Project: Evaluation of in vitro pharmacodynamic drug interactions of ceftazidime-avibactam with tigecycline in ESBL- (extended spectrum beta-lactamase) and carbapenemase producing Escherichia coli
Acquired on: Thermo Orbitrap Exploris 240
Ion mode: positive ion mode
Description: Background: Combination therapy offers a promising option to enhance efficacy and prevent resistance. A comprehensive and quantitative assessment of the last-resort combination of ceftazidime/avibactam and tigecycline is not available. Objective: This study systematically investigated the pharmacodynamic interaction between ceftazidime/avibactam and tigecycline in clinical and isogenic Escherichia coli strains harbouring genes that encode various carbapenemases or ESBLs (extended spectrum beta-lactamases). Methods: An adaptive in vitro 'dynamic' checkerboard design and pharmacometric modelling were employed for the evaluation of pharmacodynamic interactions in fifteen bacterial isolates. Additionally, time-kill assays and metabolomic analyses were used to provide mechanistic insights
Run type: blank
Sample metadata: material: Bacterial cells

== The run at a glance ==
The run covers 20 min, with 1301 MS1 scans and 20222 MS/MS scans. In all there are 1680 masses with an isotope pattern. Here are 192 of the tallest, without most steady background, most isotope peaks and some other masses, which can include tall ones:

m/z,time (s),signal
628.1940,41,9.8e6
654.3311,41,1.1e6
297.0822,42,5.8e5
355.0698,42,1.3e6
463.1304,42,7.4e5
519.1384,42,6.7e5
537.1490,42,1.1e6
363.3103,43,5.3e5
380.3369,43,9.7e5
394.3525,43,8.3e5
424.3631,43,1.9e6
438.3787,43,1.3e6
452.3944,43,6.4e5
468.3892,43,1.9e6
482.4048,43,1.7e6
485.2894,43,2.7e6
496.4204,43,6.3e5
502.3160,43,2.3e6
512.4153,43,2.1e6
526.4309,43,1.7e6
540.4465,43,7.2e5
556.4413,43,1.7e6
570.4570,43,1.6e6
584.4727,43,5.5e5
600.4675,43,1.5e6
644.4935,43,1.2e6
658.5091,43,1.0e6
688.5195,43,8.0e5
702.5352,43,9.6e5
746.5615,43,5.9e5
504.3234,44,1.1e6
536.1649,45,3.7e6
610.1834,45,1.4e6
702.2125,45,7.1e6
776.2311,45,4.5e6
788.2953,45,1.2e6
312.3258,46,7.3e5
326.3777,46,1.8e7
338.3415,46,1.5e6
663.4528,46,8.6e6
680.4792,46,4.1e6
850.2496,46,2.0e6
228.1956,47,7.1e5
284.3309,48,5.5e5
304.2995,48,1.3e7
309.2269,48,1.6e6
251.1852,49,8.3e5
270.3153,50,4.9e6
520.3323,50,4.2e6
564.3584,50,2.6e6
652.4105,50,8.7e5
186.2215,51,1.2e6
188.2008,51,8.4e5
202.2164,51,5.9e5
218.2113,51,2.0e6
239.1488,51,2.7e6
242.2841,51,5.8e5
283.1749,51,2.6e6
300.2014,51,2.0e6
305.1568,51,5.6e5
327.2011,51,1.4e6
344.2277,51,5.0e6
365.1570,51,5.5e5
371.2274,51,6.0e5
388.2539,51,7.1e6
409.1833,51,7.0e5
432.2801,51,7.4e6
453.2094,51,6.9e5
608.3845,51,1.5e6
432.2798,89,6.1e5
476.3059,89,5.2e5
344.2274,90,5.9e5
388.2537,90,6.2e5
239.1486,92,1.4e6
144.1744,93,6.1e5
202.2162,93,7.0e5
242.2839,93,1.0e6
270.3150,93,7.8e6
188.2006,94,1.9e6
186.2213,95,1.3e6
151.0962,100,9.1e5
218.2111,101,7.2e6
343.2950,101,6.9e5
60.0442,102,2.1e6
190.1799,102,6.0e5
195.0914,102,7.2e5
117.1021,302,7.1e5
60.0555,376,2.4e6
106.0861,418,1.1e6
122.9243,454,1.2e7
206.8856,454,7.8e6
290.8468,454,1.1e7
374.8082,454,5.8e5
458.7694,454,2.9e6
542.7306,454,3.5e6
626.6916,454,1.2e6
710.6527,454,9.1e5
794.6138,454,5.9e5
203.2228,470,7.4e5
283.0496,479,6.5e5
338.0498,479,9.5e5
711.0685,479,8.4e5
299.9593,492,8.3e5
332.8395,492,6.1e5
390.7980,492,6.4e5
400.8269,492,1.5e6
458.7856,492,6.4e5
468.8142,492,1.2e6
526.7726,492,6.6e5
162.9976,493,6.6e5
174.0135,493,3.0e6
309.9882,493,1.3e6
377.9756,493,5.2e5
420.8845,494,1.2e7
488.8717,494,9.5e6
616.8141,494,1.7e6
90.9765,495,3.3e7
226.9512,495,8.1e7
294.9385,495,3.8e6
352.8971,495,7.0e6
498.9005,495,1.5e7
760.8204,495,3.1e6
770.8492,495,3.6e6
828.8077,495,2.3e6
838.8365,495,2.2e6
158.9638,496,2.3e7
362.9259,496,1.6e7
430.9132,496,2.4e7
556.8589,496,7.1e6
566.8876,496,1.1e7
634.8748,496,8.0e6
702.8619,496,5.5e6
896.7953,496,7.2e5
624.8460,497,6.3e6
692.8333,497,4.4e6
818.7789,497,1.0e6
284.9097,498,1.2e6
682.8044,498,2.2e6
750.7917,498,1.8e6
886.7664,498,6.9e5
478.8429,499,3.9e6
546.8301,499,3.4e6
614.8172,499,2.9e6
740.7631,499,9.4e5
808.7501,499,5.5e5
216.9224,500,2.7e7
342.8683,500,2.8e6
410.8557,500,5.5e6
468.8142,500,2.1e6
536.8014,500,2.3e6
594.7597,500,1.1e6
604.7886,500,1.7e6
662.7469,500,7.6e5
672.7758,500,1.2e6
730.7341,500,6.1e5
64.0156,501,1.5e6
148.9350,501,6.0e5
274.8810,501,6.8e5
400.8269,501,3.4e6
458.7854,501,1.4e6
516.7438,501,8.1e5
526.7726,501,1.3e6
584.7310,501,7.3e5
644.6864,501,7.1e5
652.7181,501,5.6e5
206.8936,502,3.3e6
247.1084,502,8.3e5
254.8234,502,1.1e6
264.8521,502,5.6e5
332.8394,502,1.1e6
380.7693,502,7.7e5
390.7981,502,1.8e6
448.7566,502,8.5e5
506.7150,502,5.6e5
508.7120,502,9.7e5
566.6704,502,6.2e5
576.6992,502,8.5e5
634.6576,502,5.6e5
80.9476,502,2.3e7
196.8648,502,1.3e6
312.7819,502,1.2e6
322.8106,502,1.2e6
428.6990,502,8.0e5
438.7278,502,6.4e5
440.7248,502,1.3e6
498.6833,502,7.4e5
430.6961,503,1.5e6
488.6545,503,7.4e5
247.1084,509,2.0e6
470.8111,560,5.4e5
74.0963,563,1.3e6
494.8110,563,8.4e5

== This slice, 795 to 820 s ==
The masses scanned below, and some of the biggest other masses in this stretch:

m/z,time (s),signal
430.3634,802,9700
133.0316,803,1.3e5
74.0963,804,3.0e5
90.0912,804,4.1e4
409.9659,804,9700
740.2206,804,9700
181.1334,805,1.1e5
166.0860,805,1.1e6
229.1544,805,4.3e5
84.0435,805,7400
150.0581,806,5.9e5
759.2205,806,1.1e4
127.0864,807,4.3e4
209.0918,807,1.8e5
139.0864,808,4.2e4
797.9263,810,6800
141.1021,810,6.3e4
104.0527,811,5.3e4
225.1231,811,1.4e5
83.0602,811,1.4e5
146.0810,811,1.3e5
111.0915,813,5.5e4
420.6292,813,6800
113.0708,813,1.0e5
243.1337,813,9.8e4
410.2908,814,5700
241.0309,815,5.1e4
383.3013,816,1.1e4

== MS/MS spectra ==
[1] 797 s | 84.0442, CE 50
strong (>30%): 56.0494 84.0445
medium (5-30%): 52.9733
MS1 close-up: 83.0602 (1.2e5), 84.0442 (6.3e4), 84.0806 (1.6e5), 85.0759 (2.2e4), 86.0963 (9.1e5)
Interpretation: Ion formula C4H6NO+; adduct and structure open. Confidence 0.98.
Annotated peaks: 84.0445: C4H6NO+ precursor; 56.0494: C3H6N+ (CO lost)

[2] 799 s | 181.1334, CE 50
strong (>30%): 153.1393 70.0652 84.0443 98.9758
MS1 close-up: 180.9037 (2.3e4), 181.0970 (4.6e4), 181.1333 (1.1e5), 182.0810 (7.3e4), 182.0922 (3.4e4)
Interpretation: Ion formula C10H17N2O+; adduct and structure open. Confidence 1.00.
Annotated peaks: 153.1393: C9H17N2+ (CO lost); 84.0443: C4H6NO+ (C6H11N lost); 70.0652: C4H8N+ (C6H9NO lost)

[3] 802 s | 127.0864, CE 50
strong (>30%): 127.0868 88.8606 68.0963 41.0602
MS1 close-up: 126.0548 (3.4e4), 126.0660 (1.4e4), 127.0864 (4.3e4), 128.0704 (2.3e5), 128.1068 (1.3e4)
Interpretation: Ion formula C6H11N2O+; adduct and structure open. Another ion of the same compound would help confirm this. Much of the strong signal is not assigned to this ion.

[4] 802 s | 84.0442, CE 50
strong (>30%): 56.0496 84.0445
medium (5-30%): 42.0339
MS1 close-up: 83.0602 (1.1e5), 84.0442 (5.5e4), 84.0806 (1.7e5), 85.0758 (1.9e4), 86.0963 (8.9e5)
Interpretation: Ion formula C4H6NO+; adduct and structure open. Confidence 1.00.
Annotated peaks: 84.0445: C4H6NO+ precursor; 56.0496: C3H6N+ (CO lost); 42.0339: C2H4N+ (C2H2O lost)

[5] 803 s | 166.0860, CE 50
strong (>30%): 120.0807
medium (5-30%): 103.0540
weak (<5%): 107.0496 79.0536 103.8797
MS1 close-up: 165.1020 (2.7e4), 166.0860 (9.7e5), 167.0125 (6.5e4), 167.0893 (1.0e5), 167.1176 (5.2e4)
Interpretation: [M+H]+ of C9H11NO2: Phenylalanine, NC(Cc1ccccc1)C(=O)O. Confidence 0.95. Class: Carboxylic acids and derivatives.
Structure candidates for C9H11NO2 [M+H]+, most likely first: 0.95 Phenylalanine, NC(Cc1ccccc1)C(=O)O; 0.05 other
Annotated peaks: 120.0807: C8H10N+ phenylalanine immonium; 103.0540: C8H7+ (CH5NO2 lost)

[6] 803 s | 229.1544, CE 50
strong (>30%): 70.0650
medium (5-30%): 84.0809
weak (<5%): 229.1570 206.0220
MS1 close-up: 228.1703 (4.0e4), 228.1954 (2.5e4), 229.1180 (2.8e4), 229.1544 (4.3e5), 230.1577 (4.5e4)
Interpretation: Ion formula C11H21N2O3+; adduct and structure open. Confidence 0.92.
Annotated peaks: 229.1570: C11H21N2O3+ precursor; 84.0809: C5H10N+ (C6H11NO3 lost); 70.0650: C4H8N+ (C7H13NO3 lost)

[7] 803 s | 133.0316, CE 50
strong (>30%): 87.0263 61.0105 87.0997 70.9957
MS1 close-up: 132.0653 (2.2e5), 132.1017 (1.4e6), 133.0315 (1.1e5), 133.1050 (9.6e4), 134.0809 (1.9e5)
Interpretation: Ion formula C5H9O2S+; adduct and structure open. Confidence 0.99.
Annotated peaks: 87.0263: C4H7S+ (CH2O2 lost); 70.9957: C3H3S+ (C2H6O2 lost); 61.0105: C2H5S+ (C3H4O2 lost)

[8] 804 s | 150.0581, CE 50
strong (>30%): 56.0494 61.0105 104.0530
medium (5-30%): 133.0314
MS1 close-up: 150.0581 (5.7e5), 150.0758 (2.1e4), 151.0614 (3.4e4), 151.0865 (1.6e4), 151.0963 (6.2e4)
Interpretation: [M+H]+ of C5H11NO2S: Methionine, CSCCC(N)C(=O)O. Confidence 0.91. Class: Carboxylic acids and derivatives.
Structure candidates for C5H11NO2S [M+H]+, most likely first: 0.91 Methionine, CSCCC(N)C(=O)O; 0.09 other
Annotated peaks: 133.0314: C5H9O2S+ (NH3 lost); 104.0530: C4H10NS+ (CH2O2 lost); 61.0105: C2H5S+ (C3H7NO2 lost); 56.0494: C3H6N+ (C2H6O2S lost)

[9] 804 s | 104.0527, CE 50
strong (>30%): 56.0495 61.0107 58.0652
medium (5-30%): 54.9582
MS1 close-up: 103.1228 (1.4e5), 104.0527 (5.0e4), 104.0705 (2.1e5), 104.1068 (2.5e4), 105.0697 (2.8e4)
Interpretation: Ion formula C4H10NS+; adduct and structure open. May be an in-source fragment. Confidence 1.00.
Annotated peaks: 61.0107: C2H5S+ (C2H5N lost); 58.0652: C3H8N+ (CH2S lost); 56.0495: C3H6N+ (CH4S lost)

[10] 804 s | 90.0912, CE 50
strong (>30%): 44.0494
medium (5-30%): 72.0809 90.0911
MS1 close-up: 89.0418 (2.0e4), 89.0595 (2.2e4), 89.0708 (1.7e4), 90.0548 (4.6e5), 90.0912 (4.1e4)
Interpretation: Ion C4H12NO+, likely [M+H]+ of C4H11NO; structure open. Confidence 0.99. Class: Organonitrogen compounds.
Structure candidates for C4H11NO [M+H]+, most likely first: 0.38 Dimethylethanolamine, CN(C)CCO; 0.12 2-(ethylamino)ethanol, CCNCCO; 0.04 3-(methylamino)propan-1-ol, CNCCCO; 0.46 other
Annotated peaks: 90.0911: C4H12NO+ precursor; 72.0809: C4H10N+ (H2O lost); 44.0494: C2H6N+ (C2H6O lost)

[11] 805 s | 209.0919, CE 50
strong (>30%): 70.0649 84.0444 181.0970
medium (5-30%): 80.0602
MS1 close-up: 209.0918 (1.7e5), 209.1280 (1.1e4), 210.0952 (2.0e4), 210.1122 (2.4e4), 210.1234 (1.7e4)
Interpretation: Ion formula C10H13N2O3+; adduct and structure open. Confidence 1.00. Class: Carboxylic acids and derivatives.
Structure candidates, most likely first: 0.21 1,7-diazatricyclo[7.3.0.03,7]dodecane-2,6,8-trione, O=C1C2CCC(=O)N2C(=O)C2CCCN12 as [M+H]+; 0.10 Cyclo(Pro-Glu), O=C(O)CCC1NC(=O)C2CCCN2C1=O as [M+H-H2O]+; 0.06 PyroGlu-Pro, O=C1CCC(C(=O)N2CCCC2C(=O)O)N1 as [M+H-H2O]+; 0.63 other
Annotated peaks: 181.0970: C9H13N2O2+ (CO lost); 84.0444: C4H6NO+ (C6H7NO2 lost); 70.0649: C4H8N+ (C6H5NO3 lost)

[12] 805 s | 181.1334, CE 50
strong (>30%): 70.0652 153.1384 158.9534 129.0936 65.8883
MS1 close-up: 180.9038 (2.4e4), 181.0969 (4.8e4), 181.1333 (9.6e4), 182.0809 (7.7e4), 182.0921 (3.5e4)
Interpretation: Ion formula C10H17N2O+; adduct and structure open. Confidence 0.92.
Structure candidates for C10H16N2O [M+H]+, most likely first: 0.29 Smipine, O=CN1CCCCC1C1=NCCC1; 0.21 2-(3,4-dihydro-2H-pyrrol-4-yl)piperidine-1-carbaldehyde, O=CN1CCCCC1C1C=NCC1; 0.50 other
Annotated peaks: 153.1384: C9H17N2+ (CO lost); 70.0652: C4H8N+ (C6H9NO lost)

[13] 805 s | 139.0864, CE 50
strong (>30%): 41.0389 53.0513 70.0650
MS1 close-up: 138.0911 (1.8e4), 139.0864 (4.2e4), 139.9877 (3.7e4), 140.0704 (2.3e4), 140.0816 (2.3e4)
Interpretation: Ion formula C7H11N2O+; adduct and structure open. Confidence 0.95.
Annotated peaks: 70.0650: C4H8N+ (C3H3NO lost); 41.0389: C3H5+ (C4H6N2O lost)

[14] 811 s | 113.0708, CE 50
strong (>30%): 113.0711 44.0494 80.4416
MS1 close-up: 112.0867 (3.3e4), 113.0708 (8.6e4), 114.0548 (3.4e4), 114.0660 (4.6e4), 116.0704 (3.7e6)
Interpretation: Ion formula C5H9N2O+; adduct and structure open. This scan alone may not settle the call. Confidence 0.92.
Annotated peaks: 113.0711: C5H9N2O+ precursor; 44.0494: C2H6N+ (C3H3NO lost)

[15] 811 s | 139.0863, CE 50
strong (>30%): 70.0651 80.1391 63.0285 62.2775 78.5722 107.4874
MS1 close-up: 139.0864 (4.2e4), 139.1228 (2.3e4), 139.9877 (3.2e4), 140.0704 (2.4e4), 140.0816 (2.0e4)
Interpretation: Ion formula C7H11N2O+; adduct and structure open. This scan alone may not settle the call. Much of the strong signal is not assigned to this ion. The spectrum may be mixed.

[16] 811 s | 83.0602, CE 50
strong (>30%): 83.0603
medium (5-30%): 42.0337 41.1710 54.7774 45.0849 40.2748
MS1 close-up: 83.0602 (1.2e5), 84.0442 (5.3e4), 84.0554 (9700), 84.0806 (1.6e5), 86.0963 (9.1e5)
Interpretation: Ion formula C4H7N2+; adduct and structure open. This scan alone may not settle the call.

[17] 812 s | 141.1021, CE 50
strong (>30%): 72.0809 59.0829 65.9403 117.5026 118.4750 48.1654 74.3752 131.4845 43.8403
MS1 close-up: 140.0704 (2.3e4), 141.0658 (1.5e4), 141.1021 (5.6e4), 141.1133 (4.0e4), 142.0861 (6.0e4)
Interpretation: Ion C7H13N2O+, likely [M+H]+ of C7H12N2O; structure open. Much of the strong signal is not assigned to this ion. The spectrum may be mixed.

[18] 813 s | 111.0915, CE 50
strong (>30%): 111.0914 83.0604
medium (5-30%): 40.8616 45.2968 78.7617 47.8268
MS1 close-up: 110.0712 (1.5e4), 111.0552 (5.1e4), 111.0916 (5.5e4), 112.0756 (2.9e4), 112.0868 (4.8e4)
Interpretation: Ion formula C6H11N2+; adduct and structure open. This scan alone may not settle the call.

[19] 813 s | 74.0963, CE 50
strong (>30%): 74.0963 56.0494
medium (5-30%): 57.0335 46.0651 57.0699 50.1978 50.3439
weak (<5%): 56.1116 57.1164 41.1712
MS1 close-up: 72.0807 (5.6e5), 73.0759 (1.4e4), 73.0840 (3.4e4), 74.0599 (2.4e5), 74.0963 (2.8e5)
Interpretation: Ion C4H12N+, likely [M+H]+ of C4H11N; structure open.

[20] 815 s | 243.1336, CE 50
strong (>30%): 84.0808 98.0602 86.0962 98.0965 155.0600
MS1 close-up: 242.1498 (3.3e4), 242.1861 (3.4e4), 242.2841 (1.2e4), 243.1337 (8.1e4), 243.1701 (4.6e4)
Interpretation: Ion formula C11H19N2O4+; adduct and structure open. Confidence 0.97. Class: Carboxylic acids and derivatives.
Annotated peaks: 155.0600: C10H7N2+; 98.0965: C6H12N+ (C5H7NO4 lost); 98.0602: C5H8NO+ (C6H11NO3 lost); 86.0962: C5H12N+ (C6H7NO4 lost); 84.0808: C5H10N+ (C6H9NO4 lost)

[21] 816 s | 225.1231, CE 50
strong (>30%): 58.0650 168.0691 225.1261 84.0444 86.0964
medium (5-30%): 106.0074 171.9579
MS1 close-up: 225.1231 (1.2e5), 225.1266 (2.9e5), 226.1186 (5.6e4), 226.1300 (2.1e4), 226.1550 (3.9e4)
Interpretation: Ion formula C11H17N2O3+; adduct and structure open. Confidence 0.99.
Annotated peaks: 225.1261: C11H17N2O3+ precursor; 86.0964: C5H12N+ (C6H5NO3 lost); 84.0444: C4H6NO+ (C7H11NO2 lost); 58.0650: C3H8N+ (C8H9NO3 lost)

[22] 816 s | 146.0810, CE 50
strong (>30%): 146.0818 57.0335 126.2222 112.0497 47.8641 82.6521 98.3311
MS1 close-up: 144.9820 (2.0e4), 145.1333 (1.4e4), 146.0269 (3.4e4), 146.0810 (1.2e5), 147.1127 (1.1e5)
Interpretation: Tentative composition C6H12NO3+. This scan alone may not settle the call.

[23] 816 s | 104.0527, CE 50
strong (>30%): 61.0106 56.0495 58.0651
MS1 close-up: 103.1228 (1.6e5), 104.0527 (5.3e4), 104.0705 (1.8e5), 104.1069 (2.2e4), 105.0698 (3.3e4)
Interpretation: Ion C4H10NS+, likely [M+H]+ of C4H9NS; structure open. Confidence 0.94.
Structure candidates for C4H9NS [M+H]+, most likely first: 0.17 CSCCC=N (in silico); 0.10 1-(methylsulfanylmethyl)aziridine, CSCN1CC1; 0.05 N-(methylsulfanylmethyl)ethenamine, C=CNCSC; 0.68 other
Annotated peaks: 61.0106: C2H5S+ (C2H5N lost); 58.0651: C3H8N+ (CH2S lost); 56.0495: C3H6N+ (CH4S lost)

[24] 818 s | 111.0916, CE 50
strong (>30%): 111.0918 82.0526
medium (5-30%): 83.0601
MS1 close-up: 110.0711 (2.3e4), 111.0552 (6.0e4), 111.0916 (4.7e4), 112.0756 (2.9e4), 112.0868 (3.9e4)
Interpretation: Ion formula C6H11N2+; adduct and structure open. Confidence 1.00.
Annotated peaks: 111.0918: C6H11N2+ precursor; 83.0601: C4H7N2+ (C2H4 lost)

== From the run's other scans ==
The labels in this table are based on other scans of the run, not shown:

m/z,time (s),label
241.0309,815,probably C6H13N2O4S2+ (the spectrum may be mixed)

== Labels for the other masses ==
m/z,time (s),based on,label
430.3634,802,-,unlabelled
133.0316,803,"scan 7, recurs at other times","C5H9O2S+ (perhaps background, or a peak's tail)"
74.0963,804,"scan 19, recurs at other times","probably C4H11N [M+H]+ (perhaps background, or a peak's tail)"
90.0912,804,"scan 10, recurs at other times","probably C4H11NO [M+H]+ (perhaps background, or a peak's tail)"
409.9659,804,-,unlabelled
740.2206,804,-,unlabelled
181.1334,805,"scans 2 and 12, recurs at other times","C10H17N2O+ (perhaps background, or a peak's tail)"
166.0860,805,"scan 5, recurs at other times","Phenylalanine, C9H11NO2 [M+H]+ (perhaps background, or a peak's tail)"
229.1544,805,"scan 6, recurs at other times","C11H21N2O3+ (perhaps background, or a peak's tail)"
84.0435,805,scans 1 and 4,C4H6NO+
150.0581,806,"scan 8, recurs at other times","Methionine, C5H11NO2S [M+H]+ (perhaps background, or a peak's tail)"
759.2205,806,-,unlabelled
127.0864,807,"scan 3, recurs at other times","probably C6H11N2O+ (the spectrum may be mixed) (perhaps background, or a peak's tail)"
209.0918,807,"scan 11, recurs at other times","C10H13N2O3+ (perhaps background, or a peak's tail)"
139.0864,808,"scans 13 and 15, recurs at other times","C7H11N2O+ (perhaps background, or a peak's tail)"
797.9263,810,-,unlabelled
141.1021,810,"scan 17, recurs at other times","probably C7H12N2O [M+H]+ (the spectrum may be mixed) (perhaps background, or a peak's tail)"
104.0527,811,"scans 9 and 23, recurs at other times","probably C4H9NS [M+H]+ (perhaps background, or a peak's tail)"
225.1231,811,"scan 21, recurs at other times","C11H17N2O3+ (perhaps background, or a peak's tail)"
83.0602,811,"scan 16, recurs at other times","probably C4H7N2+ (perhaps background, or a peak's tail)"
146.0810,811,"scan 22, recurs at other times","tentatively C6H12NO3+ (perhaps background, or a peak's tail)"
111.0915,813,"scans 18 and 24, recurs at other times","probably C6H11N2+ (perhaps background, or a peak's tail)"
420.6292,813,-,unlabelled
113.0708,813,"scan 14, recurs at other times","probably C5H9N2O+ (perhaps background, or a peak's tail)"
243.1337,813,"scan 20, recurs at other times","C11H19N2O4+ (perhaps background, or a peak's tail)"
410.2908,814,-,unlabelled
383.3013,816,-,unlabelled